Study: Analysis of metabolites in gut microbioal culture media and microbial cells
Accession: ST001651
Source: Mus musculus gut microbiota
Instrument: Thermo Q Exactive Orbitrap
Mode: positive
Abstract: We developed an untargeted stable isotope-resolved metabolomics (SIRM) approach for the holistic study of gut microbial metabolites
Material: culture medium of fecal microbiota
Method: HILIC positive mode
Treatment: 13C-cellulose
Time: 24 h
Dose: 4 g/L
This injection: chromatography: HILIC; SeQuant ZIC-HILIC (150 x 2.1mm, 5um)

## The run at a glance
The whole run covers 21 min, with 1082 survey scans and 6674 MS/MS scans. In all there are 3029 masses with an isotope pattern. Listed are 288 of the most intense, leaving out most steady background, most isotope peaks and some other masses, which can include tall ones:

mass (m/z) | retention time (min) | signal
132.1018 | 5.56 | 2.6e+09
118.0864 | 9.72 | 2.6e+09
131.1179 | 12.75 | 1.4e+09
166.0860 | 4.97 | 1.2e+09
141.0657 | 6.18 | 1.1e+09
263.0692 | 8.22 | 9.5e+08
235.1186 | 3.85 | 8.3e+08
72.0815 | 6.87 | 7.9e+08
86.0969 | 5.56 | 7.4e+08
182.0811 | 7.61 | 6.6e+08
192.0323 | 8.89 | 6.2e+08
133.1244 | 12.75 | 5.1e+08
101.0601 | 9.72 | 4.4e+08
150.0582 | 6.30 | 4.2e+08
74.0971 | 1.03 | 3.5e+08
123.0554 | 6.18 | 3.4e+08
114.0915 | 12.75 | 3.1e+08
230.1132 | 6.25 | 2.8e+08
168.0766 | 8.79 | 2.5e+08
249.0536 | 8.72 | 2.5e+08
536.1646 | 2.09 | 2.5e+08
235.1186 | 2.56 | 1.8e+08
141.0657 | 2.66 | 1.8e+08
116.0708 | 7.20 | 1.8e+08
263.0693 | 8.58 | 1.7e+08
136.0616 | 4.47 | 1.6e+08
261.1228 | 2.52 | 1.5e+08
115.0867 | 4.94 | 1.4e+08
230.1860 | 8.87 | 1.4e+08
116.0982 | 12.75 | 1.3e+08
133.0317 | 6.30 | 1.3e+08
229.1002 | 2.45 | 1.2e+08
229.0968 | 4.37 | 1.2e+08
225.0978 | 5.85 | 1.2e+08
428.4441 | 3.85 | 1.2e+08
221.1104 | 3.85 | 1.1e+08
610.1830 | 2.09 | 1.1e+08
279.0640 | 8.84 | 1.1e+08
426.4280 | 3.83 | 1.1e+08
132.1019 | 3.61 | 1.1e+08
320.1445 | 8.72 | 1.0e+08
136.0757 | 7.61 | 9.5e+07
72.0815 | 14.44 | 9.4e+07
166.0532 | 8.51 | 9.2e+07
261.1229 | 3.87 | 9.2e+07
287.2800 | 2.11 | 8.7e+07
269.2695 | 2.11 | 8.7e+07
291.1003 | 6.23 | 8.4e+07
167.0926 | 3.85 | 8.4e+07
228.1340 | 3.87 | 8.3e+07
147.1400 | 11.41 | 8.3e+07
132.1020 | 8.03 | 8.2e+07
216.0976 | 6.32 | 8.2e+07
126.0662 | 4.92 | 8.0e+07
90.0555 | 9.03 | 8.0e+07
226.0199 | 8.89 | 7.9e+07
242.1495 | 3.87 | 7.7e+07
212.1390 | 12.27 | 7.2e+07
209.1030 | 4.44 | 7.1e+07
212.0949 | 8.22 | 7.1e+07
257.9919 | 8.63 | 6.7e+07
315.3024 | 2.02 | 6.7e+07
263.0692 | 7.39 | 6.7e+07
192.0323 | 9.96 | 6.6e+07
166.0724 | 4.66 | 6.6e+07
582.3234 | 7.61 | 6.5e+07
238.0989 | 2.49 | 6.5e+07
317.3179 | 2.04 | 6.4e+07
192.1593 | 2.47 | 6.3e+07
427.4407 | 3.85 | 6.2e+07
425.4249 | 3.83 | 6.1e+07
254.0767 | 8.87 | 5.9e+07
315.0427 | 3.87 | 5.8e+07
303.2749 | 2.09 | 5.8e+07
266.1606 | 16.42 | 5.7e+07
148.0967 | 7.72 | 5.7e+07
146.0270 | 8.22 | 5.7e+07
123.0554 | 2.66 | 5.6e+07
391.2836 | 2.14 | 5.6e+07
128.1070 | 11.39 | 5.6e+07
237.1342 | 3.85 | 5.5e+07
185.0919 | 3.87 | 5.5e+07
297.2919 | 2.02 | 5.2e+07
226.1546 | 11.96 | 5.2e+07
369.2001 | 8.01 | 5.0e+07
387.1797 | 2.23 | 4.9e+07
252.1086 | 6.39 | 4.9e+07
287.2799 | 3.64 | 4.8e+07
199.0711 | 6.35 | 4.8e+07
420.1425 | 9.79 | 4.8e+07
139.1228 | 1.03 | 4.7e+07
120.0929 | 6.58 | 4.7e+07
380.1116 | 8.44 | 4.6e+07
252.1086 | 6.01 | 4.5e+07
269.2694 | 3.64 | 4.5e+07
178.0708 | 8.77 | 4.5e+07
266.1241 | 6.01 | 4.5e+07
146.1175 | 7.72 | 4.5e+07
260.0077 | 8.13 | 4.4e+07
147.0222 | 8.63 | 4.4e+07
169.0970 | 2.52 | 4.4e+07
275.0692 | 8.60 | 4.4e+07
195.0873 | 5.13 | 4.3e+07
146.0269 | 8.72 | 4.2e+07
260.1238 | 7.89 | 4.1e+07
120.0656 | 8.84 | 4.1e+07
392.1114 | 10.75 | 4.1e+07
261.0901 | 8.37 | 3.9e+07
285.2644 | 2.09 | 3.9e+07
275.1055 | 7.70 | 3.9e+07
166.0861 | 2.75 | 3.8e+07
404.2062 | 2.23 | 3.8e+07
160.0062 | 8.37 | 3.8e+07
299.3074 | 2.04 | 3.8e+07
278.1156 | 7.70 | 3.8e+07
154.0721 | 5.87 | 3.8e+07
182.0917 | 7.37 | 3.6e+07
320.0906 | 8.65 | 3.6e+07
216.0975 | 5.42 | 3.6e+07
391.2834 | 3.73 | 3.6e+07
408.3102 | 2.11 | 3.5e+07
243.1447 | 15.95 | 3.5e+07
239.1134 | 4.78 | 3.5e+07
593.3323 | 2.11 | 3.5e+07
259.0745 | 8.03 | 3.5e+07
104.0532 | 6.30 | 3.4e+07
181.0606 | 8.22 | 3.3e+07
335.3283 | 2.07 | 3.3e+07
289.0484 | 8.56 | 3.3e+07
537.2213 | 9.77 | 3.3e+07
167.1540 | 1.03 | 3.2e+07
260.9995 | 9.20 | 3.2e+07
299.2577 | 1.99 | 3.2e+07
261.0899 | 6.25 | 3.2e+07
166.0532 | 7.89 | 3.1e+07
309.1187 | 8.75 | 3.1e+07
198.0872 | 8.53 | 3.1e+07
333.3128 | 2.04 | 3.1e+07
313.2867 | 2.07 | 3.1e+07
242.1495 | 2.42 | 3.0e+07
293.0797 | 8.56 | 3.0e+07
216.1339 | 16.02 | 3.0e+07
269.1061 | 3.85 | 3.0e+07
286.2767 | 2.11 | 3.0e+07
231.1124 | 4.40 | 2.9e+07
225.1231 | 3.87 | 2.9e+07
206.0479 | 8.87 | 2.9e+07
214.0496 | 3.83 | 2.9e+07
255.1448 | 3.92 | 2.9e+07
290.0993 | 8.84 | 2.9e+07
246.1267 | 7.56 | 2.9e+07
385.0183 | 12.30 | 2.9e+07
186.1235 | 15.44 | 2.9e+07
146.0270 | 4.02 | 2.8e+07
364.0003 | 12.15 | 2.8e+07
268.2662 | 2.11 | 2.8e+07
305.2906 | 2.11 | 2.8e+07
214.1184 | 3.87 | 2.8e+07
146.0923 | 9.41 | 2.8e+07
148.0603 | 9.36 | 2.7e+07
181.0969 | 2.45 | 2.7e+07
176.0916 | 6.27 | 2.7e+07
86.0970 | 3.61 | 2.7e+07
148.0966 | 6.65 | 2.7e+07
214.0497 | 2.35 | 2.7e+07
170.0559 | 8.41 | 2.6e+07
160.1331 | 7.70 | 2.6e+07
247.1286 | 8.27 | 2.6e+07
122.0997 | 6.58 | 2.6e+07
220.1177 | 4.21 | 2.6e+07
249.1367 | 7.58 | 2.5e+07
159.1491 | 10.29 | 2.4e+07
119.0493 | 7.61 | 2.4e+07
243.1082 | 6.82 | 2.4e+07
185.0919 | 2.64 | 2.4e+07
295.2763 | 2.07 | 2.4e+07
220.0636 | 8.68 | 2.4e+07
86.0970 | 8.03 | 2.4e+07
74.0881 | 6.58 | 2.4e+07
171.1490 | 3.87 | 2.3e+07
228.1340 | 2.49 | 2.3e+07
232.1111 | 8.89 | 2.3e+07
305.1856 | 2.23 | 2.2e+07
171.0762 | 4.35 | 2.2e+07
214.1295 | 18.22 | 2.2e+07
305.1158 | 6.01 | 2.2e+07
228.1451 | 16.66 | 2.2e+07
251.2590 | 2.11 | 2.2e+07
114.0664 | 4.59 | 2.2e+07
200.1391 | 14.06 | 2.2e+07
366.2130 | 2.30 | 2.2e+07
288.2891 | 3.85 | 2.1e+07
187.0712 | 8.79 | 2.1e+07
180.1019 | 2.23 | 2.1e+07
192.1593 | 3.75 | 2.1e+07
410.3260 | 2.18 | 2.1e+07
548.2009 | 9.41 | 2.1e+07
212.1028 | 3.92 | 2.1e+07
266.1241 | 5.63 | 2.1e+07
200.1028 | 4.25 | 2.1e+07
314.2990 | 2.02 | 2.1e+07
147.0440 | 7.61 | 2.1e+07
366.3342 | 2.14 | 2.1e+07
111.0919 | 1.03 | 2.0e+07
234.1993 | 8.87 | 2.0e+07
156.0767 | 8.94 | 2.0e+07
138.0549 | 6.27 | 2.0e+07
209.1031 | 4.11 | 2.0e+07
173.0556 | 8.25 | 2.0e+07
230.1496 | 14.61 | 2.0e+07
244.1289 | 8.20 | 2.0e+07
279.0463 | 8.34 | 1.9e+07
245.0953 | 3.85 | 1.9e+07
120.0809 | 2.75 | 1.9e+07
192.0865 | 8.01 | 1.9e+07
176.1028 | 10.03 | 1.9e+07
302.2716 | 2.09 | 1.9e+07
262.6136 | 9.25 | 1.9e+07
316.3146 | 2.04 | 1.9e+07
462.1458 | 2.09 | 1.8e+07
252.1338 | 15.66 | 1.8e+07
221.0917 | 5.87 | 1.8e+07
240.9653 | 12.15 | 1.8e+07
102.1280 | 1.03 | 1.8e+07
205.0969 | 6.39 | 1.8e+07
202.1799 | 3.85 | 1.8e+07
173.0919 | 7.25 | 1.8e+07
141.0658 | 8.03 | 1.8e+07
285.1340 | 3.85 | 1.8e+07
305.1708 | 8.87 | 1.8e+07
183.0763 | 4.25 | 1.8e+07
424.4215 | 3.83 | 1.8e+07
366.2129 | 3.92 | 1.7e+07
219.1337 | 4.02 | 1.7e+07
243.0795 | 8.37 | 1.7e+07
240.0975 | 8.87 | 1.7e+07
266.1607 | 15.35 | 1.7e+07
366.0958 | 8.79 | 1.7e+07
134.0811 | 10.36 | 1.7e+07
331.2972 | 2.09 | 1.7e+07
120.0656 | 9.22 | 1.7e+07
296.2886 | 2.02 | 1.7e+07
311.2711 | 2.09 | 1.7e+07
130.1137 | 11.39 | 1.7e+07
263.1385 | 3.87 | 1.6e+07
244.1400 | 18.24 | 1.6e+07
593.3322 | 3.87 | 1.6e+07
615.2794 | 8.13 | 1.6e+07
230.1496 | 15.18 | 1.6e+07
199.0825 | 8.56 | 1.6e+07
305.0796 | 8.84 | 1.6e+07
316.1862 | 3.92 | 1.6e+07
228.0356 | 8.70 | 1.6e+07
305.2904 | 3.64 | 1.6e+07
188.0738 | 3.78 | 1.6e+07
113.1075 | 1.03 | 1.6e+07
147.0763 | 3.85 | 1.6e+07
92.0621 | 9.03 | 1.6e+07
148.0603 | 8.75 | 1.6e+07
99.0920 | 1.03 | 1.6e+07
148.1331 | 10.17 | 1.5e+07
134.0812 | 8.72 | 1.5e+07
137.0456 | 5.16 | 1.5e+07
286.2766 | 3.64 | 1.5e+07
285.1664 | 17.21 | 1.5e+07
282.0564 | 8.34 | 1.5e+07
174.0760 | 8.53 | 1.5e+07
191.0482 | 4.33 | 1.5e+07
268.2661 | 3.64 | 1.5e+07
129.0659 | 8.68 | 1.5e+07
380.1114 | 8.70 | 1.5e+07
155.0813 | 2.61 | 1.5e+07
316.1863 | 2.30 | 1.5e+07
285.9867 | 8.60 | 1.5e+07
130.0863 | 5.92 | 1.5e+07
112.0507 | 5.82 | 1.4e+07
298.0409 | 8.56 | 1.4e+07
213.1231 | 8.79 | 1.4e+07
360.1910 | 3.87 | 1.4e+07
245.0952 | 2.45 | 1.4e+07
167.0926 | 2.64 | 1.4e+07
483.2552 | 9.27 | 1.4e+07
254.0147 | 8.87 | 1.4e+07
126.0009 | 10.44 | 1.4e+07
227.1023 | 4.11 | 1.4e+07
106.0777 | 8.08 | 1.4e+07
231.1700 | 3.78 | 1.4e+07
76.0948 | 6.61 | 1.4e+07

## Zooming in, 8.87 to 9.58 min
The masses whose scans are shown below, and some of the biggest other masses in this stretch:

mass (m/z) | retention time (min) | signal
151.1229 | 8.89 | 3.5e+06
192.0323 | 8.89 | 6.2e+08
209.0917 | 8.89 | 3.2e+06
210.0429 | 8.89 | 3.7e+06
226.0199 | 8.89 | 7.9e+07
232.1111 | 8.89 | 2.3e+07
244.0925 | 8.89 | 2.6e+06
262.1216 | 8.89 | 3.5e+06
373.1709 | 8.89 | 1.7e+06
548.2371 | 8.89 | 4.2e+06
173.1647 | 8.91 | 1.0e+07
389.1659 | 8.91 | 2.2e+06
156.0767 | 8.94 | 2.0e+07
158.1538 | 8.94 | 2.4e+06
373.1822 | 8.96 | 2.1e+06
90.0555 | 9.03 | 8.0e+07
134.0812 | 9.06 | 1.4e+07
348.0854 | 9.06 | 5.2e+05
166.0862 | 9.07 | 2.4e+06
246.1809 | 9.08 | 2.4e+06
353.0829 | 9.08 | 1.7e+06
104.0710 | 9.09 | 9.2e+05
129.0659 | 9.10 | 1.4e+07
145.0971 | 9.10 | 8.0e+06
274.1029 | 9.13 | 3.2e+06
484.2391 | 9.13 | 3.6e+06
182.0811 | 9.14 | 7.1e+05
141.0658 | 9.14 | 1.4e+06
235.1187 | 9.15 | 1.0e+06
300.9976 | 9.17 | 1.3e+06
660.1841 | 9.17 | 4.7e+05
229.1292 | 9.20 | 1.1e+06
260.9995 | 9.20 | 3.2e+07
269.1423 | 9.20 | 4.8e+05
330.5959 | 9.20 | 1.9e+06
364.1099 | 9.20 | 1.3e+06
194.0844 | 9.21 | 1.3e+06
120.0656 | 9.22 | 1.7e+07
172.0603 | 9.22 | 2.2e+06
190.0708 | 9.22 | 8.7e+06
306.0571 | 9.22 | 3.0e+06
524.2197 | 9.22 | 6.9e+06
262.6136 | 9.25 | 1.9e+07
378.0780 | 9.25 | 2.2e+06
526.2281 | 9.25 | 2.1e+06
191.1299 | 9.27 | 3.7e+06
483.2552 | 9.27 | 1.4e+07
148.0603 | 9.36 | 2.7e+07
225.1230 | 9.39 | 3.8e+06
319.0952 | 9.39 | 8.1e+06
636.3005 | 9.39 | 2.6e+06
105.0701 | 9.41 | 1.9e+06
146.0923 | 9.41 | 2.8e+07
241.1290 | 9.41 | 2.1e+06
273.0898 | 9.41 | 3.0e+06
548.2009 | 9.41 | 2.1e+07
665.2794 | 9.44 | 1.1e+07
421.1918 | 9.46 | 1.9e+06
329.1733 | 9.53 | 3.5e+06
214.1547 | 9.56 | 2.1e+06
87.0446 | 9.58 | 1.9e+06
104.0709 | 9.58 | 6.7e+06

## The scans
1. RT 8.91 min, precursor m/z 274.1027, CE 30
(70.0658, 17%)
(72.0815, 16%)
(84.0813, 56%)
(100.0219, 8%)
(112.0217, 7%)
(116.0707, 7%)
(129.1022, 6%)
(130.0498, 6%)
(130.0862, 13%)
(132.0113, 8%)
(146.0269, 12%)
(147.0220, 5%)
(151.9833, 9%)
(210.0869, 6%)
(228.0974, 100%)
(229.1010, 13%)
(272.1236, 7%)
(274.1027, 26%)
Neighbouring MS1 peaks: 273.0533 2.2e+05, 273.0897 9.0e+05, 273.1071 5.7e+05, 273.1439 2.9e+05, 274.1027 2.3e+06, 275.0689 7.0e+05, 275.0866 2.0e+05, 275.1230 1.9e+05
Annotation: The ion is C10H16N3O6+. This scan alone may not settle the call.
Peaks:
- m/z 70.0658 C4H8N+
- m/z 72.0815 C4H10N+
- m/z 84.0813 C5H10N+
- m/z 116.0707 C5H10NO2+
- m/z 129.1022 C6H13N2O+
- m/z 130.0498 C5H8NO3+
- m/z 130.0862 C6H12NO2+
- m/z 210.0869 C9H12N3O3+ loss of CH2O2 + H2O
- m/z 228.0974 C9H14N3O4+ loss of CH2O2
- m/z 274.1027 C10H16N3O6+ precursor

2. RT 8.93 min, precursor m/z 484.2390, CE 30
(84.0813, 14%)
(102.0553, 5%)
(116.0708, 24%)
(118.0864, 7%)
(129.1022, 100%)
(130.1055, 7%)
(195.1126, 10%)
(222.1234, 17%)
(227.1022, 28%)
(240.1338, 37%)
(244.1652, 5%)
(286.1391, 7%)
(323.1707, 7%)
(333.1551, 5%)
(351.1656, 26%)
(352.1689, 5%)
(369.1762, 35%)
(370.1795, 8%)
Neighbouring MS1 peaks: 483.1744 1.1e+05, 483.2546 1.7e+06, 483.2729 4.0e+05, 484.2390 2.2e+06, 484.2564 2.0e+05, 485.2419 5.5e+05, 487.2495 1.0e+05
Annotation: Likely formula C21H33N5O8 ([M+H]+, ion C21H34N5O8+).
Ranked candidates:
- 0.07 NCCCCC(NC(=O)C1CCC(=O)N1)C(=O)NC(CCC(=O)O)C(=O)N1CCCC1C(=O)O as [M+H]+ (in silico)
- 0.05 NCCCCC(NC(=O)C(N)CCC(=O)O)C(=O)NC(CCC(=O)O)C(=O)N1CCCC1C(=O)O as [M+H-H2O]+ (in silico)
- 0.88 something else
Peaks:
- m/z 84.0813 C5H10N+
- m/z 102.0553 C4H8NO2+
- m/z 116.0708 C5H10NO2+
- m/z 118.0864 C5H12NO2+
- m/z 129.1022 C6H13N2O+
- m/z 195.1126 C10H15N2O2+
- m/z 222.1234 C11H16N3O2+
- m/z 227.1022 C10H15N2O4+
- m/z 240.1338 C11H18N3O3+
- m/z 244.1652 C11H22N3O3+
- m/z 286.1391 C12H20N3O5+
- m/z 351.1656 C16H23N4O5+
- m/z 369.1762 C16H25N4O6+

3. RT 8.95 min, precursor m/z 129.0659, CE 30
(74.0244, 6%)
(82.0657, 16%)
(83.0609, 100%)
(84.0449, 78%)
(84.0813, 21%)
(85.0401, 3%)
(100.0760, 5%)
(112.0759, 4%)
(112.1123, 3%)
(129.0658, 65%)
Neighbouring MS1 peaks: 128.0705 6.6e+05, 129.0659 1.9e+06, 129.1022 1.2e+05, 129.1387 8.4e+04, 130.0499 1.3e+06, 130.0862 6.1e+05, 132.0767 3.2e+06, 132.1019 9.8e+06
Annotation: The ion is C5H9N2O2+. Likely class: Carboxylic acids and derivatives.
Peaks:
- m/z 74.0244 C2H4NO2+ loss of C3H5N
- m/z 83.0609 C4H7N2+ loss of CH2O2
- m/z 84.0449 C4H6NO+ loss of CH3NO
- m/z 129.0658 C5H9N2O2+ precursor

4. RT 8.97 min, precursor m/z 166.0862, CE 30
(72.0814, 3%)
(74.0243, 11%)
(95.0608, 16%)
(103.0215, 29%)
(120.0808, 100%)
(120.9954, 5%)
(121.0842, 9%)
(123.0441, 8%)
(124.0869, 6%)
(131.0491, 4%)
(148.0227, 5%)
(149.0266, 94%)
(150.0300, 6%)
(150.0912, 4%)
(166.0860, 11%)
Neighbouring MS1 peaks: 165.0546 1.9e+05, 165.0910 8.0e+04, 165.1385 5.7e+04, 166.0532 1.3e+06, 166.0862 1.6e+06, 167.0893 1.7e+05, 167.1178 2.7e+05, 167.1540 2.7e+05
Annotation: The ion is C9H12NO2+. Much of the strong signal is not assigned to this ion.

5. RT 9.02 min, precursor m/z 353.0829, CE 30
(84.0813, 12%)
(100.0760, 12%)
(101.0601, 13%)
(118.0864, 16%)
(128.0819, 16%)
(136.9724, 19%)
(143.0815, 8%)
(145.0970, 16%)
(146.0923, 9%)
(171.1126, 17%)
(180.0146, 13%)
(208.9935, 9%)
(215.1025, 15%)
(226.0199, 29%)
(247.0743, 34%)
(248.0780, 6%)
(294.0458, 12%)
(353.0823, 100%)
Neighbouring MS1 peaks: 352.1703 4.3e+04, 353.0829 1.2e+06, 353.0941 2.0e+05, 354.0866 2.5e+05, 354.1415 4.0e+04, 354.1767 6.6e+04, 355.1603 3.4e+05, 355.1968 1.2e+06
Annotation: Small ions: 146.0923 C5H12N3O2+, 145.0970 C6H13N2O2+, 143.0815 C6H11N2O2+, 128.0819 C5H10N3O+, 118.0864 C5H12NO2+, 101.0601 C5H9O2+, 100.0760 C5H10NO+, 84.0813 C5H10N+. Possible markers: 84.0813 (lysine or pipecolate immonium). Ranked ion formulas (unconfirmed): C12H21N2O6S2+, score 0.14.

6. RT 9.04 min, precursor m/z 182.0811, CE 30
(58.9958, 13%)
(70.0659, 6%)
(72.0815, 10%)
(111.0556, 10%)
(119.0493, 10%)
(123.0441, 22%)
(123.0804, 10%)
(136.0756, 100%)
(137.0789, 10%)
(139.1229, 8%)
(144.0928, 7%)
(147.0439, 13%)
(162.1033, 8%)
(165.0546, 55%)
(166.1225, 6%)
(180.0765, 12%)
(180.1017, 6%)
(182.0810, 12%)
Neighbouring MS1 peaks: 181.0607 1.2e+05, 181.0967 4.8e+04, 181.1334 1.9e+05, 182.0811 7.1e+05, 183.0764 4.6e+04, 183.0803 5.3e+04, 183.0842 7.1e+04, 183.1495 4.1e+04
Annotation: [M+H]+ of C9H11NO3; best candidate, uncertain: Tyrosine, NC(Cc1ccc(O)cc1)C(=O)O. Likely class: Carboxylic acids and derivatives.
Ranked candidates for C9H11NO3 [M+H]+:
- 0.59 Tyrosine, NC(Cc1ccc(O)cc1)C(=O)O
- 0.41 something else
Peaks:
- m/z 70.0659 C4H8N+
- m/z 119.0493 C8H7O+ loss of CH5NO2
- m/z 123.0441 C7H7O2+ loss of C2H5NO
- m/z 123.0804 C8H11O+ loss of CHNO2
- m/z 136.0756 C8H10NO+ loss of CH2O2
- m/z 147.0439 C9H7O2+ loss of H2O + NH3
- m/z 165.0546 C9H9O3+ loss of NH3
- m/z 182.0810 C9H12NO3+ precursor

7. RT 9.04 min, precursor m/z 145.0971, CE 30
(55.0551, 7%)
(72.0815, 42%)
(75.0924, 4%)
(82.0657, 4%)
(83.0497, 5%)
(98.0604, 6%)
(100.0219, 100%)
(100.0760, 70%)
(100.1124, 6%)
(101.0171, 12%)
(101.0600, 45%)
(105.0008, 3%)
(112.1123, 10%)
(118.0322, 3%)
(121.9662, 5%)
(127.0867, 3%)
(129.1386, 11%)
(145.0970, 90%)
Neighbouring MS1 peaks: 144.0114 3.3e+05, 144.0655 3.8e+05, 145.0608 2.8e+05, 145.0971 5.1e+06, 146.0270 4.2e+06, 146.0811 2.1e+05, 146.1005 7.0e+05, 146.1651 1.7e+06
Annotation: Likely formula C6H12N2O2 ([M+H]+, ion C6H13N2O2+).
Ranked candidates for C6H12N2O2 [M+H]+:
- 0.12 NCCCCNC(=O)C=O (in silico)
- 0.88 something else
Peaks:
- m/z 55.0551 C4H7+ loss of C2H6N2O2
- m/z 72.0815 C4H10N+ loss of C2H3NO2
- m/z 75.0924 C3H11N2+ loss of C3H2O2
- m/z 82.0657 C5H8N+ loss of CH5NO2
- m/z 83.0497 C5H7O+ loss of CH6N2O
- m/z 98.0604 C5H8NO+ loss of CH5NO
- m/z 100.0760 C5H10NO+ loss of CH3NO
- m/z 101.0600 C5H9O2+ loss of CH4N2
- m/z 145.0970 C6H13N2O2+ precursor

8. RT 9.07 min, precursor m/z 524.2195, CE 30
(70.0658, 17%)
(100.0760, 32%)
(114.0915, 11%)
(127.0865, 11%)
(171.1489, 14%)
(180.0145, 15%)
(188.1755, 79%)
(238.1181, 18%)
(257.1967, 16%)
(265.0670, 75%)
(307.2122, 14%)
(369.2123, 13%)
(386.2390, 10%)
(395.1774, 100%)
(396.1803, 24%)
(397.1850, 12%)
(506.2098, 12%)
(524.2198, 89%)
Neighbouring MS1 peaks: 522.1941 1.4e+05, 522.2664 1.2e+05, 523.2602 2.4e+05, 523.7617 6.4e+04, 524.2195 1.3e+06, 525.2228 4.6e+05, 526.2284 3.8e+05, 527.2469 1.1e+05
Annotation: Losses from the precursor: H2O to 506.2098, C5H7NO3 to 395.1774. Small ions: 70.0658 C4H8N+. Possible markers: 70.0658 (proline immonium).

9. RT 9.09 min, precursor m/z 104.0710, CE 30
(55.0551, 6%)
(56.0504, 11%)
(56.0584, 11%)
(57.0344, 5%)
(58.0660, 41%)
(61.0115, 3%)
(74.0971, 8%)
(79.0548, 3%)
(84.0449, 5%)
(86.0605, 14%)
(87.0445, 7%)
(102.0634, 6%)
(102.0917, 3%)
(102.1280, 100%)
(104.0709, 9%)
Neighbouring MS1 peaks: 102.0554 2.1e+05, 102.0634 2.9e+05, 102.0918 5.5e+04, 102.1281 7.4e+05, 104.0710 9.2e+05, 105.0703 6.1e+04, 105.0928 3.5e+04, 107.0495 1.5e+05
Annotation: Best ion formula, uncertain: C4H10NO2+. Much of the strong signal is not assigned to this ion.

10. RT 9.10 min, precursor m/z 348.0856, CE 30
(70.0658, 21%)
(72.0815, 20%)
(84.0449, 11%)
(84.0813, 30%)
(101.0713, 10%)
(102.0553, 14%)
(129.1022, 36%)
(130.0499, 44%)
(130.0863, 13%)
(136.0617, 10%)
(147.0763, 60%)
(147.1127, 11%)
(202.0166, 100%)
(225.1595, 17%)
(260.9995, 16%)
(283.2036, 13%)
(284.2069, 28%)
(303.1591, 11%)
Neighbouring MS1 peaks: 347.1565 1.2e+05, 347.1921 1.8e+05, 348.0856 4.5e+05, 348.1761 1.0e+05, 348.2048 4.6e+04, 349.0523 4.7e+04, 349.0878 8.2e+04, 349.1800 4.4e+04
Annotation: Small ions: 147.1127 C6H15N2O2+, 147.0763 C5H11N2O3+, 130.0499 C5H8NO3+, 102.0553 C4H8NO2+, 101.0713 C4H9N2O+, 84.0813 C5H10N+, 84.0449 C4H6NO+, 72.0815 C4H10N+, 70.0658 C4H8N+. Possible markers: 84.0813 (lysine or pipecolate immonium), 70.0658 (proline immonium). Ranked ion formulas (unconfirmed): C12H18N3O7S+, score 0.22.

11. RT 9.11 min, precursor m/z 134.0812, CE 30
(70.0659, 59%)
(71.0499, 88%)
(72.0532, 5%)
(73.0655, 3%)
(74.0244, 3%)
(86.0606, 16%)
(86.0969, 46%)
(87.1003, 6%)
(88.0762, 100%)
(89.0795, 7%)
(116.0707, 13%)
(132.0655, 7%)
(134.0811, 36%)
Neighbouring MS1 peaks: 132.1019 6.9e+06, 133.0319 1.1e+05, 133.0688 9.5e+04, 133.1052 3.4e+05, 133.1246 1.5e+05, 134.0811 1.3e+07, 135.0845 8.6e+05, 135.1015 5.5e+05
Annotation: Likely NC(CCCO)C(=O)O (C5H11NO3, [M+H]+). Likely class: Carboxylic acids and derivatives.
Ranked candidates for C5H11NO3 [M+H]+:
- 0.72 NC(CCCO)C(=O)O
- 0.28 something else
Peaks:
- m/z 70.0659 C4H8N+ loss of CH2O2 + H2O
- m/z 71.0499 C4H7O+ loss of CH5NO2
- m/z 86.0606 C4H8NO+ loss of CH4O2
- m/z 88.0762 C4H10NO+ loss of CH2O2
- m/z 116.0707 C5H10NO2+ loss of H2O
- m/z 134.0811 C5H12NO3+ precursor

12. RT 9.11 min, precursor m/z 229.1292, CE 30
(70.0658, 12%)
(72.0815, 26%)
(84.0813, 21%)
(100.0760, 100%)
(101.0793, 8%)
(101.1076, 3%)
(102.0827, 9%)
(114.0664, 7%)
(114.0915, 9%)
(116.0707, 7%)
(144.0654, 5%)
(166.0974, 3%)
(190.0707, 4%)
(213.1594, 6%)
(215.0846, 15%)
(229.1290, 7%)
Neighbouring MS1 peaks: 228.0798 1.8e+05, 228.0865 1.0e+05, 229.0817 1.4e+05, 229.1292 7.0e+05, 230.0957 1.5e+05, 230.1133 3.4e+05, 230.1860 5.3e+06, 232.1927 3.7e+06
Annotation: [M+H]+ of C9H16N4O3; best candidate, uncertain: CC1NC(=NCCCC(N)C(=O)O)N=C1O. Likely class: Carboxylic acids and derivatives.
Ranked candidates for C9H16N4O3 [M+H]+:
- 0.67 CC1NC(=NCCCC(N)C(=O)O)N=C1O
- 0.04 CC1N=C(NC(CCCN)C(=O)O)NC1=O
- 0.29 something else
Peaks:
- m/z 70.0658 C4H8N+
- m/z 72.0815 C4H10N+
- m/z 84.0813 C5H10N+
- m/z 100.0760 C5H10NO+
- m/z 114.0664 C4H8N3O+
- m/z 114.0915 C6H12NO+
- m/z 116.0707 C5H10NO2+
- m/z 144.0654 C6H10NO3+ loss of C3H7N3
- m/z 229.1290 C9H17N4O3+ precursor

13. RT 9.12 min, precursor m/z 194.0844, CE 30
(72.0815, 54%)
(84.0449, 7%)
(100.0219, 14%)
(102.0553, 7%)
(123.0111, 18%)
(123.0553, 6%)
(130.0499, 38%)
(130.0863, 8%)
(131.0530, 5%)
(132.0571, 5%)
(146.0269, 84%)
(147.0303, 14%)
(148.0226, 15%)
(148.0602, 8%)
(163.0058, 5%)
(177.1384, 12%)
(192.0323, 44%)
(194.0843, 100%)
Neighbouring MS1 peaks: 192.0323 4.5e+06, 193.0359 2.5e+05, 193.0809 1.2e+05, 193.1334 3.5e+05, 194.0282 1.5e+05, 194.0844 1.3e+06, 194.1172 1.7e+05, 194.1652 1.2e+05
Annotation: Best ion formula, uncertain: C7H16NO3S+.
Ranked candidates for C7H17NO4S [M+H-H2O]+:
- 0.14 3-[2-hydroxypropyl(methyl)amino]propane-1-sulfonic acid, CC(O)CN(C)CCCS(=O)(=O)O
- 0.03 C[N+](C)(CCO)CCCS(=O)(=O)[O-]
- 0.83 something else
Peaks:
- m/z 72.0815 C4H10N+
- m/z 84.0449 C4H6NO+
- m/z 100.0219 C4H6NS+
- m/z 102.0553 C4H8NO2+ loss of C3H8OS
- m/z 123.0111 C3H7O3S+ loss of C4H9N
- m/z 130.0499 C5H8NO3+
- m/z 130.0863 C6H12NO2+ loss of CH4OS
- m/z 146.0269 C5H8NO2S+
- m/z 194.0843 C7H16NO3S+ precursor

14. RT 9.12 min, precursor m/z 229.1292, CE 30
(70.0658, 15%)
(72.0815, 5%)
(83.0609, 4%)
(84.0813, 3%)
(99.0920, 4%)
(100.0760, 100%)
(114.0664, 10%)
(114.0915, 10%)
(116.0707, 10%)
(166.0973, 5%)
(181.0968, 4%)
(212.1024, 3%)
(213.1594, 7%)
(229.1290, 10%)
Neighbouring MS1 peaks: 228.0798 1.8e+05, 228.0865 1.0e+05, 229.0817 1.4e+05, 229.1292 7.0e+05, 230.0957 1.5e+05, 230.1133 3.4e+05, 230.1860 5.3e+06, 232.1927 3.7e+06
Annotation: [M+H]+ of C9H16N4O3; best candidate, uncertain: CC1NC(=NCCCC(N)C(=O)O)N=C1O. Likely class: Carboxylic acids and derivatives.
Ranked candidates for C9H16N4O3 [M+H]+:
- 0.70 CC1NC(=NCCCC(N)C(=O)O)N=C1O
- 0.04 CC1N=C(NC(CCCN)C(=O)O)NC1=O
- 0.26 something else
Peaks:
- m/z 70.0658 C4H8N+
- m/z 72.0815 C4H10N+
- m/z 100.0760 C5H10NO+
- m/z 114.0664 C4H8N3O+
- m/z 114.0915 C6H12NO+
- m/z 116.0707 C5H10NO2+
- m/z 166.0973 C8H12N3O+ loss of CH5NO2
- m/z 229.1290 C9H17N4O3+ precursor

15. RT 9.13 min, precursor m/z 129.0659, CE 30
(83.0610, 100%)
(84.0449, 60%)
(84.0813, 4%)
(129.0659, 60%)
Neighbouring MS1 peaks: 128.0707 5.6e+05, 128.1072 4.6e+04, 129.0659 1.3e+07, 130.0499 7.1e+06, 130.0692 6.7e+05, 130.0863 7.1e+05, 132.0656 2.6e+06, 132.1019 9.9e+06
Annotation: The ion is C5H9N2O2+. Likely class: Carboxylic acids and derivatives.
Peaks:
- m/z 83.0610 C4H7N2+ loss of CH2O2
- m/z 84.0449 C4H6NO+ loss of CH3NO
- m/z 129.0659 C5H9N2O2+ precursor

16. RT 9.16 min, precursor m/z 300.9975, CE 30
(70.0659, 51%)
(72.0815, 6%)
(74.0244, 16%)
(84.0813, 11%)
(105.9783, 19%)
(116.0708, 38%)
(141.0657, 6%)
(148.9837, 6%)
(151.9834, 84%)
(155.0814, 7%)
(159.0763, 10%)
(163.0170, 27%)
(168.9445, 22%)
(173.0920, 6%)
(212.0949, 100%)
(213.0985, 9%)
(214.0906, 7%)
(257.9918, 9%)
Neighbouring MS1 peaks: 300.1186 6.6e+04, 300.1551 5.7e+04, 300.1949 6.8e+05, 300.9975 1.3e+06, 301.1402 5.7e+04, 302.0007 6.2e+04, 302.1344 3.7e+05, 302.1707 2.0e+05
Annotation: Small ions: 84.0813 C5H10N+, 74.0244 C2H4NO2+, 72.0815 C4H10N+, 70.0659 C4H8N+. Possible markers: 70.0659 (proline immonium).

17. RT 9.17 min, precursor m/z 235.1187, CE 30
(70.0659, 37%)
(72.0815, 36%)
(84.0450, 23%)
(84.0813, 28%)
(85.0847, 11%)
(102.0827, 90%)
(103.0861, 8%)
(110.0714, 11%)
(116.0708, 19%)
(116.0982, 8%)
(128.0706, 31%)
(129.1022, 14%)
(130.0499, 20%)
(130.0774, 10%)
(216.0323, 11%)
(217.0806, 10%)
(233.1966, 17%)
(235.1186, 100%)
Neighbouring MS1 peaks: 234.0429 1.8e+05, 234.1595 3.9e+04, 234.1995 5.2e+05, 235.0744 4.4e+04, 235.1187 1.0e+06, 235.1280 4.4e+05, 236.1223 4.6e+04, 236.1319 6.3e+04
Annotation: Best ion formula, uncertain: C11H15N4O2+. The call may need more than this one scan.
Peaks:
- m/z 70.0659 C4H8N+
- m/z 72.0815 C4H10N+
- m/z 84.0450 C4H6NO+
- m/z 84.0813 C5H10N+
- m/z 110.0714 C5H8N3+
- m/z 116.0708 C5H10NO2+
- m/z 128.0706 C6H10NO2+
- m/z 235.1186 C11H15N4O2+ precursor

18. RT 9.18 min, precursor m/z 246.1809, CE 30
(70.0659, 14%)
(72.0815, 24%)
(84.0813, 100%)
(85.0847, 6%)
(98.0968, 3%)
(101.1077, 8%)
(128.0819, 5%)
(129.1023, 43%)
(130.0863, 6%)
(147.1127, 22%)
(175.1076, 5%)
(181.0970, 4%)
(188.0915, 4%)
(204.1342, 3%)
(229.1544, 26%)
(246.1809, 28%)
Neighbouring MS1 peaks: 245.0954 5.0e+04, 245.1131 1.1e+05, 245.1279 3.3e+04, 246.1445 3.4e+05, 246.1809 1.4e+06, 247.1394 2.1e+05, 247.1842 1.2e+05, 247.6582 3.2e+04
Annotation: Likely formula C11H23N3O3 ([M+H]+, ion C11H24N3O3+). Likely class: Carboxylic acids and derivatives.
Peaks:
- m/z 70.0659 C4H8N+
- m/z 72.0815 C4H10N+
- m/z 84.0813 C5H10N+
- m/z 101.1077 C5H13N2+
- m/z 128.0819 C5H10N3O+
- m/z 129.1023 C6H13N2O+
- m/z 130.0863 C6H12NO2+
- m/z 147.1127 C6H15N2O2+ loss of C5H9NO
- m/z 175.1076 C7H15N2O3+ loss of C4H9N
- m/z 229.1544 C11H21N2O3+ loss of NH3
- m/z 246.1809 C11H24N3O3+ precursor

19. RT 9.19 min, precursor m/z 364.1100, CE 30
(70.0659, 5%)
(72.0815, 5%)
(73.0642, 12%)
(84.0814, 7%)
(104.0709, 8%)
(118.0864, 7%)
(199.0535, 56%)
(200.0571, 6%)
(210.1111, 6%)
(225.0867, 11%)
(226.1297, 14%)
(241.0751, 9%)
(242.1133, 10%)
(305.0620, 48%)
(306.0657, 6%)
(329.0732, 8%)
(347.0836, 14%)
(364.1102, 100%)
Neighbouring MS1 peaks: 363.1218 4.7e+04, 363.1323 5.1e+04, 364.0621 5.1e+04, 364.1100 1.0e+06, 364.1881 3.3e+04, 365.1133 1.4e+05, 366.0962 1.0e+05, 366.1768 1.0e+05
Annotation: Losses from the precursor: NH3 to 347.0836, H2O + NH3 to 329.0732. Small ions: 118.0864 C5H12NO2+, 104.0709 C4H10NO2+, 84.0814 C5H10N+, 72.0815 C4H10N+, 70.0659 C4H8N+.

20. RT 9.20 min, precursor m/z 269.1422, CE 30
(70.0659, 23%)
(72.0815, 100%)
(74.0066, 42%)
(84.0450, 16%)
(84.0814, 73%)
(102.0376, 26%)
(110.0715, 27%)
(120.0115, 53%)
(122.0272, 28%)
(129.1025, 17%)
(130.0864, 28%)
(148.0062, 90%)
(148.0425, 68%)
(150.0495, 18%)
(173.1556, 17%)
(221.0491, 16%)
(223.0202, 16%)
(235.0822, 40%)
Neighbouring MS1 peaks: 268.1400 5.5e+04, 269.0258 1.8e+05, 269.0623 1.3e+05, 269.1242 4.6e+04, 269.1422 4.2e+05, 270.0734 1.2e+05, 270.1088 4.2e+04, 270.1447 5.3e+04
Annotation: Small ions: 84.0814 C5H10N+, 84.0450 C4H6NO+, 72.0815 C4H10N+, 70.0659 C4H8N+. Possible markers: 84.0814 (lysine or pipecolate immonium), 84.0450 (glutamate or glutamine fragment), 70.0659 (proline immonium). The spectrum may be mixed.

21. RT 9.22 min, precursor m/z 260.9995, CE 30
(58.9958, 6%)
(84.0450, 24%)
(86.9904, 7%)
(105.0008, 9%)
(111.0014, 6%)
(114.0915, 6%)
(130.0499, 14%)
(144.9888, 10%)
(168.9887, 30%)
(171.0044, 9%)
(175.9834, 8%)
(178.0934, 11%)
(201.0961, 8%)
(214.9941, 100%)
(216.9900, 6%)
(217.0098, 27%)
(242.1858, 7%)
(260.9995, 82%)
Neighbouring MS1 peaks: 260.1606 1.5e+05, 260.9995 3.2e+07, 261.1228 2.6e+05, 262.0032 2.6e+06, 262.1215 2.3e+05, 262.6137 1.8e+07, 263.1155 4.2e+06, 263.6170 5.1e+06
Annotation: Level 4: C8H8N2O4S2 | [M+H]+.
Peaks:
- m/z 58.9958 C2H3S+
- m/z 84.0450 C4H6NO+
- m/z 86.9904 C3H3OS+
- m/z 105.0008 C3H5O2S+
- m/z 111.0014 C4H3N2S+
- m/z 130.0499 C5H8NO3+
- m/z 144.9888 C4H5N2S2+
- m/z 168.9887 C6H5N2S2+ loss of C2H4O4
- m/z 171.0044 C6H7N2S2+ loss of C2H2O4
- m/z 175.9834 C5H6NO2S2+ loss of C3H3NO2
- m/z 214.9941 C7H7N2O2S2+ loss of CH2O2
- m/z 217.0098 C7H9N2O2S2+ loss of CO2
- m/z 260.9995 C8H9N2O4S2+ precursor

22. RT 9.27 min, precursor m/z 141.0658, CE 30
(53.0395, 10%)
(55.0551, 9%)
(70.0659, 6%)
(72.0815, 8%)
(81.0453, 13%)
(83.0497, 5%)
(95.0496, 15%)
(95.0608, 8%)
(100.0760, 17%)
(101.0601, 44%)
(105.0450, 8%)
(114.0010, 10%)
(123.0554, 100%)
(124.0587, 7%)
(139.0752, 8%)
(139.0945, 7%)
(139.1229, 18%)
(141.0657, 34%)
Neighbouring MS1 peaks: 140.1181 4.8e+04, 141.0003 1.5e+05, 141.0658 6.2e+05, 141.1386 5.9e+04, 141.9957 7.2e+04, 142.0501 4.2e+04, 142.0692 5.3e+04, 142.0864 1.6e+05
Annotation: The ion is C6H9N2O2+.
Peaks:
- m/z 53.0395 C4H5+ loss of C2H4N2O2
- m/z 55.0551 C4H7+ loss of C2H2N2O2
- m/z 70.0659 C4H8N+ loss of C2HNO2
- m/z 81.0453 C4H5N2+ loss of C2H4O2
- m/z 83.0497 C5H7O+ loss of CH2N2O
- m/z 95.0608 C5H7N2+ loss of CH2O2
- m/z 101.0601 C5H9O2+ loss of CN2
- m/z 105.0450 C6H5N2+ loss of 2 H2O
- m/z 123.0554 C6H7N2O+ loss of H2O
- m/z 141.0657 C6H9N2O2+ precursor

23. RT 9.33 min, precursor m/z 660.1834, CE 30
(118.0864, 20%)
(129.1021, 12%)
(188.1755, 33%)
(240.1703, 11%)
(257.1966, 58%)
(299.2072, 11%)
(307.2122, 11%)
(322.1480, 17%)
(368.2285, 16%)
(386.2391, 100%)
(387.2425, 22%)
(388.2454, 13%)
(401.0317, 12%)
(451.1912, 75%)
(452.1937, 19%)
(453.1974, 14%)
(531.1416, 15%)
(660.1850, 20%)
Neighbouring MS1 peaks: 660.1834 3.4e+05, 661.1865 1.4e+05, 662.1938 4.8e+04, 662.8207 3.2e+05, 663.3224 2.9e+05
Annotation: Losses from the precursor: C5H7NO3 to 531.1416. Small ions: 118.0864 C5H12NO2+.

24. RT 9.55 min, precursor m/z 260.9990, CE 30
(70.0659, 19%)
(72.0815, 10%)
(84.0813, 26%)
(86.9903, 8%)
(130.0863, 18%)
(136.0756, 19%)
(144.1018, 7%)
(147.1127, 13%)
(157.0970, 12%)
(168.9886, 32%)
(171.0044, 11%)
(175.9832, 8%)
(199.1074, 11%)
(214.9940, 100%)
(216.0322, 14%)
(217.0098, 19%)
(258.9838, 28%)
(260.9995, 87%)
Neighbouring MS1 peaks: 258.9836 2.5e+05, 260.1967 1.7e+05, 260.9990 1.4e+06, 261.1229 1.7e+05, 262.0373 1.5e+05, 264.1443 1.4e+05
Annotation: Losses from the precursor: CO2 to 217.0098, CH2O2 to 214.9940. Ranked ion formulas (unconfirmed): C8H9N2O4S2+, score 0.55; C7H5N2O9+, score 0.44. The first would be C8H8N2O4S2 as [M+H]+. If C8H9N2O4S2+: assigned ions: 217.0098 C7H9N2O2S2+, 214.9940 C7H7N2O2S2+, 175.9832 C5H6NO2S2+, 171.0044 C6H7N2S2+, 168.9886 C6H5N2S2+, 86.9903 C3H3OS+.

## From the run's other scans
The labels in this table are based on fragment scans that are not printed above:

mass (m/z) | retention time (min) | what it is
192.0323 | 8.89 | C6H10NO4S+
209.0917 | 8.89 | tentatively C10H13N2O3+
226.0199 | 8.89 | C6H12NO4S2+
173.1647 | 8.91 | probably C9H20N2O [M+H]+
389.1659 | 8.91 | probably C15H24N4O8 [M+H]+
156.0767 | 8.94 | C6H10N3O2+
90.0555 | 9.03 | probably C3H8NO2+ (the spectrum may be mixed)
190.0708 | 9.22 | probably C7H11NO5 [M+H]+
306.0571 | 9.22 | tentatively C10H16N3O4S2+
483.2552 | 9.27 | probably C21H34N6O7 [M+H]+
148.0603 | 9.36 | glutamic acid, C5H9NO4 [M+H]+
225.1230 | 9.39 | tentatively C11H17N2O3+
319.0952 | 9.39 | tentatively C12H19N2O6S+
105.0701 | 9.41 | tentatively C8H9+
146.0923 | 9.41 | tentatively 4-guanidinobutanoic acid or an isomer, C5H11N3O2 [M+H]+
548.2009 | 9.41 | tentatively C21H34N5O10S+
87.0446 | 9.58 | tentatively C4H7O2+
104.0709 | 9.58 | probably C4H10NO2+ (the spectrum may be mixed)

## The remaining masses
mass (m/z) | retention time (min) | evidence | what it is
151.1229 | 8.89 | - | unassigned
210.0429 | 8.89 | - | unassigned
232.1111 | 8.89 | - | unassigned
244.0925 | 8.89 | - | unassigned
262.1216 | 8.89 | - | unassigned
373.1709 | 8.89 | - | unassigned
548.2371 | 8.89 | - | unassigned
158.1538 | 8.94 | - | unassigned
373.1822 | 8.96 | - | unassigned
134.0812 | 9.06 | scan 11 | likely NC(CCCO)C(=O)O, C5H11NO3 [M+H]+
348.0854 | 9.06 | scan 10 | unassigned
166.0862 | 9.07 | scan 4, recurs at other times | probably C9H12NO2+ (the spectrum may be mixed) (perhaps background, or a peak's tail)
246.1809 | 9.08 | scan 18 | probably C11H23N3O3 [M+H]+
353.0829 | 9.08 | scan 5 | unassigned
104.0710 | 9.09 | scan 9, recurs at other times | tentatively C4H10NO2+ (the spectrum may be mixed) (perhaps background, or a peak's tail)
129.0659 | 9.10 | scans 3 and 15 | C5H9N2O2+
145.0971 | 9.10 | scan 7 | probably C6H12N2O2 [M+H]+
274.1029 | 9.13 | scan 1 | probably C10H16N3O6+
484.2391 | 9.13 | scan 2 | probably C21H33N5O8 [M+H]+
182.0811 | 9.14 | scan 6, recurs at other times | tentatively Tyrosine, C9H11NO3 [M+H]+ (perhaps background, or a peak's tail)
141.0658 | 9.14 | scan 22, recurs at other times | C6H9N2O2+ (perhaps background, or a peak's tail)
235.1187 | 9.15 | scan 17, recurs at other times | tentatively C11H15N4O2+ (perhaps background, or a peak's tail)
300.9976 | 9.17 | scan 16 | unassigned
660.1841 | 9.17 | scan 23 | unassigned
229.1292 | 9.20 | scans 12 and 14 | tentatively CC1NC(=NCCCC(N)C(=O)O)N=C1O, C9H16N4O3 [M+H]+
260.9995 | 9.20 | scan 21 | probably C8H8N2O4S2 [M+H]+
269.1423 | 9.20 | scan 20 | unassigned
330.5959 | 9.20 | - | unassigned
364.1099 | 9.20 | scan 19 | unassigned
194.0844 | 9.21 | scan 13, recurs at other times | tentatively C7H16NO3S+ (perhaps background, or a peak's tail)
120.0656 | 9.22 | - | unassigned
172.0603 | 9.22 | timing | probably [M+H-H2O]+ of the molecule that gives 190.0708 (C7H11NO5)
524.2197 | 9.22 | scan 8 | unassigned
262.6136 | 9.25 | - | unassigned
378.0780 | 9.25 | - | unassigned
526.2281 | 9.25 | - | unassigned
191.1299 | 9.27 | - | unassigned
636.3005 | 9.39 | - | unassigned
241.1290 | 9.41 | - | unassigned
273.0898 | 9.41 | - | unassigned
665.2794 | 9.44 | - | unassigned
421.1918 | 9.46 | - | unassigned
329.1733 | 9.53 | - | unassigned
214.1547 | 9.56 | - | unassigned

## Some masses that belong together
- At 9.22 min, 2 masses probably come from one molecule, C7H11NO5: 190.0708 [M+H]+ and 172.0603 [M+H-H2O]+.